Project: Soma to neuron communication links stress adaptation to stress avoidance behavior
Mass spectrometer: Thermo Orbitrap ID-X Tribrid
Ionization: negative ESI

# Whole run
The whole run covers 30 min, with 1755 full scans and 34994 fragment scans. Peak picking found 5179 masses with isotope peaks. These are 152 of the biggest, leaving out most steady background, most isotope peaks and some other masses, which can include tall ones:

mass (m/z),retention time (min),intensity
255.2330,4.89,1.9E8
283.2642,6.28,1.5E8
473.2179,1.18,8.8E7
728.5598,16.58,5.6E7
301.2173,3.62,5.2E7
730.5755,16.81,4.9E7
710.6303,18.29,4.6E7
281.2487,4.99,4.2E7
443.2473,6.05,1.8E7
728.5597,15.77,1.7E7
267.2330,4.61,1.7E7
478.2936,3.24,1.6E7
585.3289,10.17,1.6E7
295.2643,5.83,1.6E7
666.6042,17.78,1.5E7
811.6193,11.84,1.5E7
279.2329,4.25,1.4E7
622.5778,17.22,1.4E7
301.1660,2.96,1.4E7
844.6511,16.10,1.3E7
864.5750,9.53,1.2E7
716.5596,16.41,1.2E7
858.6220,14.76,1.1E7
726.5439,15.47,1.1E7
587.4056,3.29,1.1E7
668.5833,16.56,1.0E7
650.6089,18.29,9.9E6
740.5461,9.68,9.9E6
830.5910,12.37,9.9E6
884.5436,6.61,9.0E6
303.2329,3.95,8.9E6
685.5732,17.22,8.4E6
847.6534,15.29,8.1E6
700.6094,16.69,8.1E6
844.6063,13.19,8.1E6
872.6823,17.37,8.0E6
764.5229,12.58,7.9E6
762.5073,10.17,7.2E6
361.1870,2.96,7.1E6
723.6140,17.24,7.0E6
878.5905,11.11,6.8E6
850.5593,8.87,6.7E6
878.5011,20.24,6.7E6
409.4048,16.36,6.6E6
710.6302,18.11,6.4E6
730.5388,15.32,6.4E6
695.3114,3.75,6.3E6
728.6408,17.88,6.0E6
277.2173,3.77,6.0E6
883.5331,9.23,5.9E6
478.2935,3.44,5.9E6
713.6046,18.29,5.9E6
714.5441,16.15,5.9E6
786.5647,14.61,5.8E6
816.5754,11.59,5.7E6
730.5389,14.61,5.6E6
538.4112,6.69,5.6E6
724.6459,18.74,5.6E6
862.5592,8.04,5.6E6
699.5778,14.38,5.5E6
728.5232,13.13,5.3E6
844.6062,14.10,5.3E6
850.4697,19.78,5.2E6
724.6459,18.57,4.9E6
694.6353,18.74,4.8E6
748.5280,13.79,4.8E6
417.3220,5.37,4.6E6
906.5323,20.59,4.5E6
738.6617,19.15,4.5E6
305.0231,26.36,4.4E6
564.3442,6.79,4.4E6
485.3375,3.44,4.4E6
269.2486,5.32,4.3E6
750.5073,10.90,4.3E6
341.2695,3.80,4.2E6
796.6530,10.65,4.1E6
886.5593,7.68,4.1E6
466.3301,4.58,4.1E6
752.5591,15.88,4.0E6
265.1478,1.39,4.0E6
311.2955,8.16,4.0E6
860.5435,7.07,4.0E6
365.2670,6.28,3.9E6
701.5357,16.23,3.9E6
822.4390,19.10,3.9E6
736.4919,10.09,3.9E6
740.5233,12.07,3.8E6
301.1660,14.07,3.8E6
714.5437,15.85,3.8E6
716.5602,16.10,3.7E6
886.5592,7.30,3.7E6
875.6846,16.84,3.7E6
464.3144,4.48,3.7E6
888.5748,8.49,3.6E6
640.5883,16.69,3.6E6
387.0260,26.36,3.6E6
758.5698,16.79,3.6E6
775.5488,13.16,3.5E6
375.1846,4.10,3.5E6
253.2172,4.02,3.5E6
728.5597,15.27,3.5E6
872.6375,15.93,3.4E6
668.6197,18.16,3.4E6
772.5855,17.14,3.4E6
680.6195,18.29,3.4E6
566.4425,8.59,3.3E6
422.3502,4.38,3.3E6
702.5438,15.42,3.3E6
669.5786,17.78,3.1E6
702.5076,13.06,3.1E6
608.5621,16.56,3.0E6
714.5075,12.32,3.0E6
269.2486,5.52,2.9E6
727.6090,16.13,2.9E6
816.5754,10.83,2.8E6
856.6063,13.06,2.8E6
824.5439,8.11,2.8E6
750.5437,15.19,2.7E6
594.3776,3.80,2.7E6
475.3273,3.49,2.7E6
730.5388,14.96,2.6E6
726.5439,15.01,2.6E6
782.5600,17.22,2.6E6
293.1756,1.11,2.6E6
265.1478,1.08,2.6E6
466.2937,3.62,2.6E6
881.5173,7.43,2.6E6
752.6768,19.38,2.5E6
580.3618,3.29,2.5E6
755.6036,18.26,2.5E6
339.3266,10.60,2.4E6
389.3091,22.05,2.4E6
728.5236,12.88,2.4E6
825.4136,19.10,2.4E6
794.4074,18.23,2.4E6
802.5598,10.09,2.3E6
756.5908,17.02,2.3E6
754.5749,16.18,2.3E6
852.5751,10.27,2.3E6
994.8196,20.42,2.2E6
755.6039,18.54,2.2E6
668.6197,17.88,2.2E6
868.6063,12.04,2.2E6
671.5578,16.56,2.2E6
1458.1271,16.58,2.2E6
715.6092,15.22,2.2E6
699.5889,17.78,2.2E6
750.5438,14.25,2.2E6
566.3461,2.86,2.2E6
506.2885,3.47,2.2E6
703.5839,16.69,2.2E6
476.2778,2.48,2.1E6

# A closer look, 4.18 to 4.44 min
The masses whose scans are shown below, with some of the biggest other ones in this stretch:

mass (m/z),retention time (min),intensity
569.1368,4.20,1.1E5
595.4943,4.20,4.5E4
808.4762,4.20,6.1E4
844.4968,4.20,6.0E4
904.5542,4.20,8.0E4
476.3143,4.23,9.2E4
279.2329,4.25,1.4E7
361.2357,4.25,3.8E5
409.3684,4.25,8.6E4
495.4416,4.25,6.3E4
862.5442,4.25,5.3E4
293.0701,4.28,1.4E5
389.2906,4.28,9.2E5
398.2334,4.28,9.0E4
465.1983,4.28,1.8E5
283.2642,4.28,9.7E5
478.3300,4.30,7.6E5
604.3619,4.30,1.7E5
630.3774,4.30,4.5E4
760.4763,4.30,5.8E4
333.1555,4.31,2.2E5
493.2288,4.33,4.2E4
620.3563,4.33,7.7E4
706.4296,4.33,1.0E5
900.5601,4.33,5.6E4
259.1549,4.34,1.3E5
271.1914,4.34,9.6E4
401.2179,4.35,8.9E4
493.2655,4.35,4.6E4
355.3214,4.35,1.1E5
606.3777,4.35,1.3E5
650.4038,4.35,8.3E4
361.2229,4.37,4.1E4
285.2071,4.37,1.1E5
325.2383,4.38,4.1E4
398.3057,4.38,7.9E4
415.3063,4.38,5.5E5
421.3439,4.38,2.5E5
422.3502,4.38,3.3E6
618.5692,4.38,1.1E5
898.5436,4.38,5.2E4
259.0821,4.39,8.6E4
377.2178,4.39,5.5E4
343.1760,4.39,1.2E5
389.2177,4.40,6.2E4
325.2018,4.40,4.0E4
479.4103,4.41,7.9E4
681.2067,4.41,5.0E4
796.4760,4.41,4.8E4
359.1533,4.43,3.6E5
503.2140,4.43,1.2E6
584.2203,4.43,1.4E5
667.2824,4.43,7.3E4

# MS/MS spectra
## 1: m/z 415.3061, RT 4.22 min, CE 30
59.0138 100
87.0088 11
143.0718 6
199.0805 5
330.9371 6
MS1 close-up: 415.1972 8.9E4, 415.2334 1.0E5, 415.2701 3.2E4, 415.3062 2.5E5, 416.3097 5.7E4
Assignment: Ion formula C23H43O6-; adduct and structure open. Estimated probability 0.97.
Annotated peaks:
- 143.0718 C7H11O3-
- 87.0088 C3H3O3-
- 59.0138 C2H3O2-

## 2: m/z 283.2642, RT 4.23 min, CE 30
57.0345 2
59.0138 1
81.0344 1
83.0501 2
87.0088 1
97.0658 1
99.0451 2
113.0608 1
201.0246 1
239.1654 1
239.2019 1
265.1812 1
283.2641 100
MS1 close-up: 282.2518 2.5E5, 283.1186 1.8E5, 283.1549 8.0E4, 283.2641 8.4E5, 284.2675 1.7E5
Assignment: Ion formula C18H35O2-; adduct and structure open. Estimated probability 1.00. Class: Fatty Acyls.
Annotated peaks:
- 283.2641 C18H35O2- precursor
- 239.2019 C15H27O2- (C3H8 lost)
- 113.0608 C6H9O2-
- 99.0451 C5H7O2-
- 97.0658 C6H9O-
- 83.0501 C5H7O-
- 81.0344 C5H5O-
- 59.0138 C2H3O2-
- 57.0345 C3H5O-

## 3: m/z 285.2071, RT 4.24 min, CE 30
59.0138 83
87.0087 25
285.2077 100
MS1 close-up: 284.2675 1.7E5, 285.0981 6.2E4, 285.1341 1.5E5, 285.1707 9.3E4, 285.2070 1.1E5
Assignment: Ion formula C16H29O4-; adduct and structure open. Estimated probability 0.99.
Annotated peaks:
- 285.2077 C16H29O4- precursor
- 87.0087 C3H3O3-
- 59.0138 C2H3O2-

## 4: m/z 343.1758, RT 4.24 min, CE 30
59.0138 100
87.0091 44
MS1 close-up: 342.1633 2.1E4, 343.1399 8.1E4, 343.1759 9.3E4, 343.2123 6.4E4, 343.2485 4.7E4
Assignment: Ion formula C17H27O7-; adduct and structure open. Estimated probability 0.99.
Annotated peaks:
- 87.0091 C3H3O3-
- 59.0138 C2H3O2-

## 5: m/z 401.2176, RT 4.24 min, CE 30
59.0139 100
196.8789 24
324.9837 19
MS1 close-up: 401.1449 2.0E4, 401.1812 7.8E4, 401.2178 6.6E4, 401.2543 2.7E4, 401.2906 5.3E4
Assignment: Ion formula C20H33O8-; adduct and structure open. Estimated probability 0.95.
Annotated peaks:
- 59.0139 C2H3O2-

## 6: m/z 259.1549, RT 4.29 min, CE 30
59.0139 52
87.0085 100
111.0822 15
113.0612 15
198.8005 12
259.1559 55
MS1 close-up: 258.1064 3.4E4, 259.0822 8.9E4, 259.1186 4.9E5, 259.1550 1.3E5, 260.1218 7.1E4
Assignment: Ion formula C13H23O5-; adduct and structure open. Estimated probability 0.99.
Annotated peaks:
- 259.1559 C13H23O5- precursor
- 113.0612 C6H9O2-
- 111.0822 C7H11O-
- 87.0085 C3H3O3-
- 59.0139 C2H3O2-

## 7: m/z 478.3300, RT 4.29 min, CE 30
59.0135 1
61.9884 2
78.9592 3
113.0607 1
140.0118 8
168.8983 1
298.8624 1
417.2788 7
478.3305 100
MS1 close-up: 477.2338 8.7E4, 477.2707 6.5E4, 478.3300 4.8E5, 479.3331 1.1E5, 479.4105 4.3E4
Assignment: Ion formula C24H49NO6P-; adduct and structure open. Estimated probability 0.98. Class: Glycerophospholipids.
Annotated peaks:
- 478.3305 C24H49NO6P- precursor
- 417.2788 C22H42O5P- (C2H7NO lost)
- 140.0118 C2H7NO4P-
- 113.0607 C6H9O2-
- 78.9592 O3P-
- 59.0135 C2H3O2-

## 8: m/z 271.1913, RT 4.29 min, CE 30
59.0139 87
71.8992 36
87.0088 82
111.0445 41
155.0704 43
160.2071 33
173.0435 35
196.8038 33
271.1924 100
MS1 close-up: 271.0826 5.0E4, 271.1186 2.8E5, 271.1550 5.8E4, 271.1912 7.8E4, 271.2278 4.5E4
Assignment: Ion formula C15H27O4-; adduct and structure open. Estimated probability 0.91.
Annotated peaks:
- 271.1924 C15H27O4- precursor
- 155.0704 C8H11O3-
- 111.0445 C6H7O2-
- 87.0088 C3H3O3-
- 59.0139 C2H3O2-

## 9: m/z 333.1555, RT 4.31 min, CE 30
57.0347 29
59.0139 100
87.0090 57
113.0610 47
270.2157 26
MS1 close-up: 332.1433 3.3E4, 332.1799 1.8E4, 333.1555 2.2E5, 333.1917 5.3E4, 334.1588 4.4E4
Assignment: Ion formula C15H25O8-; adduct and structure open. Estimated probability 0.94.
Annotated peaks:
- 113.0610 C6H9O2-
- 87.0090 C3H3O3-
- 59.0139 C2H3O2-
- 57.0347 C3H5O-

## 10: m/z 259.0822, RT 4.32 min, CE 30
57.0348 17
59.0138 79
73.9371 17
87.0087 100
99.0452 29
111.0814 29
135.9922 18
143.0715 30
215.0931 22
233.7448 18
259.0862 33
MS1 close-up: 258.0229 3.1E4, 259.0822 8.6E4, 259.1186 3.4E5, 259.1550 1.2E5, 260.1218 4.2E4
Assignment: Ion formula C11H15O7-; adduct and structure open. Estimated probability 0.99.
Annotated peaks:
- 215.0931 C10H15O5- (CO2 lost)
- 143.0715 C7H11O3-
- 111.0814 C7H11O-
- 99.0452 C5H7O2-
- 87.0087 C3H3O3-
- 59.0138 C2H3O2-
- 57.0348 C3H5O-

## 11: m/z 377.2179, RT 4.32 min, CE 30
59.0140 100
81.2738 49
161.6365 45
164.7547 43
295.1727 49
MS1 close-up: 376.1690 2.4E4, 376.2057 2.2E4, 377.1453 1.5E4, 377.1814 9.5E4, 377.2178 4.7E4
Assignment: Best ion formula, uncertain: C18H33O8-. This scan alone may not settle the call. Some main peaks are unassigned, so the spectrum may be mixed. The spectrum may be mixed.

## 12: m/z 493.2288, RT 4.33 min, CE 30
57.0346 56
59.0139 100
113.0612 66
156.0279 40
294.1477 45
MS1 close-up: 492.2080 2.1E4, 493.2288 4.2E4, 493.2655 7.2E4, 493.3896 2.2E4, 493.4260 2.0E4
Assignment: Best ion formula, uncertain: C22H37O12-. Another ion of the same compound would help confirm this. Estimated probability 0.87. The spectrum may be mixed.
Annotated peaks:
- 294.1477 C16H22O5-•
- 113.0612 C6H9O2-
- 59.0139 C2H3O2-
- 57.0346 C3H5O-

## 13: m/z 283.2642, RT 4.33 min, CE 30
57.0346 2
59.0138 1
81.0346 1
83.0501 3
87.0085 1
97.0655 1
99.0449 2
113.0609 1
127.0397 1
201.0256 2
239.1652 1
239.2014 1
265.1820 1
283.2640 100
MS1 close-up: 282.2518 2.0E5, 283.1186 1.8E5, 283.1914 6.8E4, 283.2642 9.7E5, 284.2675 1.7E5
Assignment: C18H35O2-; most likely C18H36O2 as [M-H]-. No structure assigned. Estimated probability 0.92. Class: Fatty Acyls.
Annotated peaks:
- 283.2640 C18H35O2- precursor
- 239.2014 C15H27O2- (C3H8 lost)
- 113.0609 C6H9O2-
- 99.0449 C5H7O2-
- 97.0655 C6H9O-
- 83.0501 C5H7O-
- 81.0346 C5H5O-
- 59.0138 C2H3O2-
- 57.0346 C3H5O-

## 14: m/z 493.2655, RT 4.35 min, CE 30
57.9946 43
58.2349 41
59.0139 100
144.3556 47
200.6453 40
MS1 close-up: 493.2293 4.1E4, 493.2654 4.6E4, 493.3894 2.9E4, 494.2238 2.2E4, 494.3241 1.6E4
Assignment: Best ion formula, uncertain: C23H41O11-. Another ion of the same compound would help confirm this. The spectrum may be mixed.

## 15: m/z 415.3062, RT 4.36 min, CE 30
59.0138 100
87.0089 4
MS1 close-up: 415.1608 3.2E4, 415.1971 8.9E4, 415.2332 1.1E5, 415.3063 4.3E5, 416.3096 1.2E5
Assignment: Ion formula C23H43O6-; adduct and structure open. Estimated probability 0.95.
Annotated peaks:
- 87.0089 C3H3O3-
- 59.0138 C2H3O2-

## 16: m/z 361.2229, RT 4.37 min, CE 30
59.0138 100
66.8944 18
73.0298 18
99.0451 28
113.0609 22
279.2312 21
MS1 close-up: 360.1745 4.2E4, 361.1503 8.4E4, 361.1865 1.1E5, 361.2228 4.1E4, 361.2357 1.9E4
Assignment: Ion formula C18H33O7-; adduct and structure open. Estimated probability 0.99.
Annotated peaks:
- 113.0609 C6H9O2-
- 99.0451 C5H7O2-
- 73.0298 C3H5O2-
- 59.0138 C2H3O2-

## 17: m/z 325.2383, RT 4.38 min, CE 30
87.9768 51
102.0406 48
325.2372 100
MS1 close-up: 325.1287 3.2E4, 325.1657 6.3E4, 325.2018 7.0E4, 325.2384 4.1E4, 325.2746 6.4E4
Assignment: Best ion formula, uncertain: C19H33O4-. Another ion of the same compound would help confirm this. The spectrum may be mixed.

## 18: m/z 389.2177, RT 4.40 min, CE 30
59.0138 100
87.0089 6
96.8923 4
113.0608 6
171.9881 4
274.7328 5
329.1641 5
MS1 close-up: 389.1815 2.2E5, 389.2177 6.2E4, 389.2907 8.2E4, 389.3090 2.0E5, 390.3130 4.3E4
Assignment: Ion formula C19H33O8-; adduct and structure open. Estimated probability 0.95.
Annotated peaks:
- 113.0608 C6H9O2-
- 87.0089 C3H3O3-
- 59.0138 C2H3O2-

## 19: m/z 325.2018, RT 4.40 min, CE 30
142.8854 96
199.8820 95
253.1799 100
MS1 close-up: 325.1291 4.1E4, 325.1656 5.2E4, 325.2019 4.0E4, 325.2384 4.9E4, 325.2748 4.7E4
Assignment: Best ion formula, uncertain: C18H29O5-. The spectrum may be mixed.

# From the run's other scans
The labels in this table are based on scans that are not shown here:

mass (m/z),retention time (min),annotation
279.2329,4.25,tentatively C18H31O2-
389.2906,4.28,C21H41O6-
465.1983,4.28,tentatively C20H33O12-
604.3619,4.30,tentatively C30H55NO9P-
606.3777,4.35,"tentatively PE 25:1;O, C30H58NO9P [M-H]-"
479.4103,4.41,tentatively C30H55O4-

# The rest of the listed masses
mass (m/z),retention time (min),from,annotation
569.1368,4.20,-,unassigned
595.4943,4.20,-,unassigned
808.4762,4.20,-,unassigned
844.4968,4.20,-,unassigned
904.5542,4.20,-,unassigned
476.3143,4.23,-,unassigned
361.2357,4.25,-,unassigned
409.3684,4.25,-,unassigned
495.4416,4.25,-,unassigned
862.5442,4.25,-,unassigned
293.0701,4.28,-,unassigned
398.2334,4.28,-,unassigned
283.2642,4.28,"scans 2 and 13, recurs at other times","probably C18H36O2 [M-H]- (perhaps background, or a peak's tail)"
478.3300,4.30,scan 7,C24H49NO6P-
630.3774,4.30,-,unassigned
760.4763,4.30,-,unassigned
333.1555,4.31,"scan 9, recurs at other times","C15H25O8- (perhaps background, or a peak's tail)"
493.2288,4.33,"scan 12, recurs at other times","tentatively C22H37O12- (the spectrum may be mixed) (perhaps background, or a peak's tail)"
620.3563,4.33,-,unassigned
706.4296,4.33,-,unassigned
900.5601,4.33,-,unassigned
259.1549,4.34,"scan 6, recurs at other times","C13H23O5- (perhaps background, or a peak's tail)"
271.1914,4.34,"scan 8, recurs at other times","C15H27O4- (perhaps background, or a peak's tail)"
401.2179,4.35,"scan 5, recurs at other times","C20H33O8- (perhaps background, or a peak's tail)"
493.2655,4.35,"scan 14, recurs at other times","tentatively C23H41O11- (the spectrum may be mixed) (perhaps background, or a peak's tail)"
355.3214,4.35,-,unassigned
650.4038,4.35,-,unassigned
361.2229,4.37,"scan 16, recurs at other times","C18H33O7- (perhaps background, or a peak's tail)"
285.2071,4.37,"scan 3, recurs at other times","C16H29O4- (perhaps background, or a peak's tail)"
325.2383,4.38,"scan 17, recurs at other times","tentatively C19H33O4- (the spectrum may be mixed) (perhaps background, or a peak's tail)"
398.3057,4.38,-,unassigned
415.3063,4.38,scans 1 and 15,C23H43O6-
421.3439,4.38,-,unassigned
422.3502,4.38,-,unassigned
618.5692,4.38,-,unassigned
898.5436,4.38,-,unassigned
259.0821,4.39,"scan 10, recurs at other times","C11H15O7- (perhaps background, or a peak's tail)"
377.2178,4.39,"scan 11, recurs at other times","tentatively C18H33O8- (the spectrum may be mixed) (perhaps background, or a peak's tail)"
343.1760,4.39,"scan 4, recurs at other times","C17H27O7- (perhaps background, or a peak's tail)"
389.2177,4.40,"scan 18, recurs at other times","C19H33O8- (perhaps background, or a peak's tail)"
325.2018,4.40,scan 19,tentatively C18H29O5- (the spectrum may be mixed)
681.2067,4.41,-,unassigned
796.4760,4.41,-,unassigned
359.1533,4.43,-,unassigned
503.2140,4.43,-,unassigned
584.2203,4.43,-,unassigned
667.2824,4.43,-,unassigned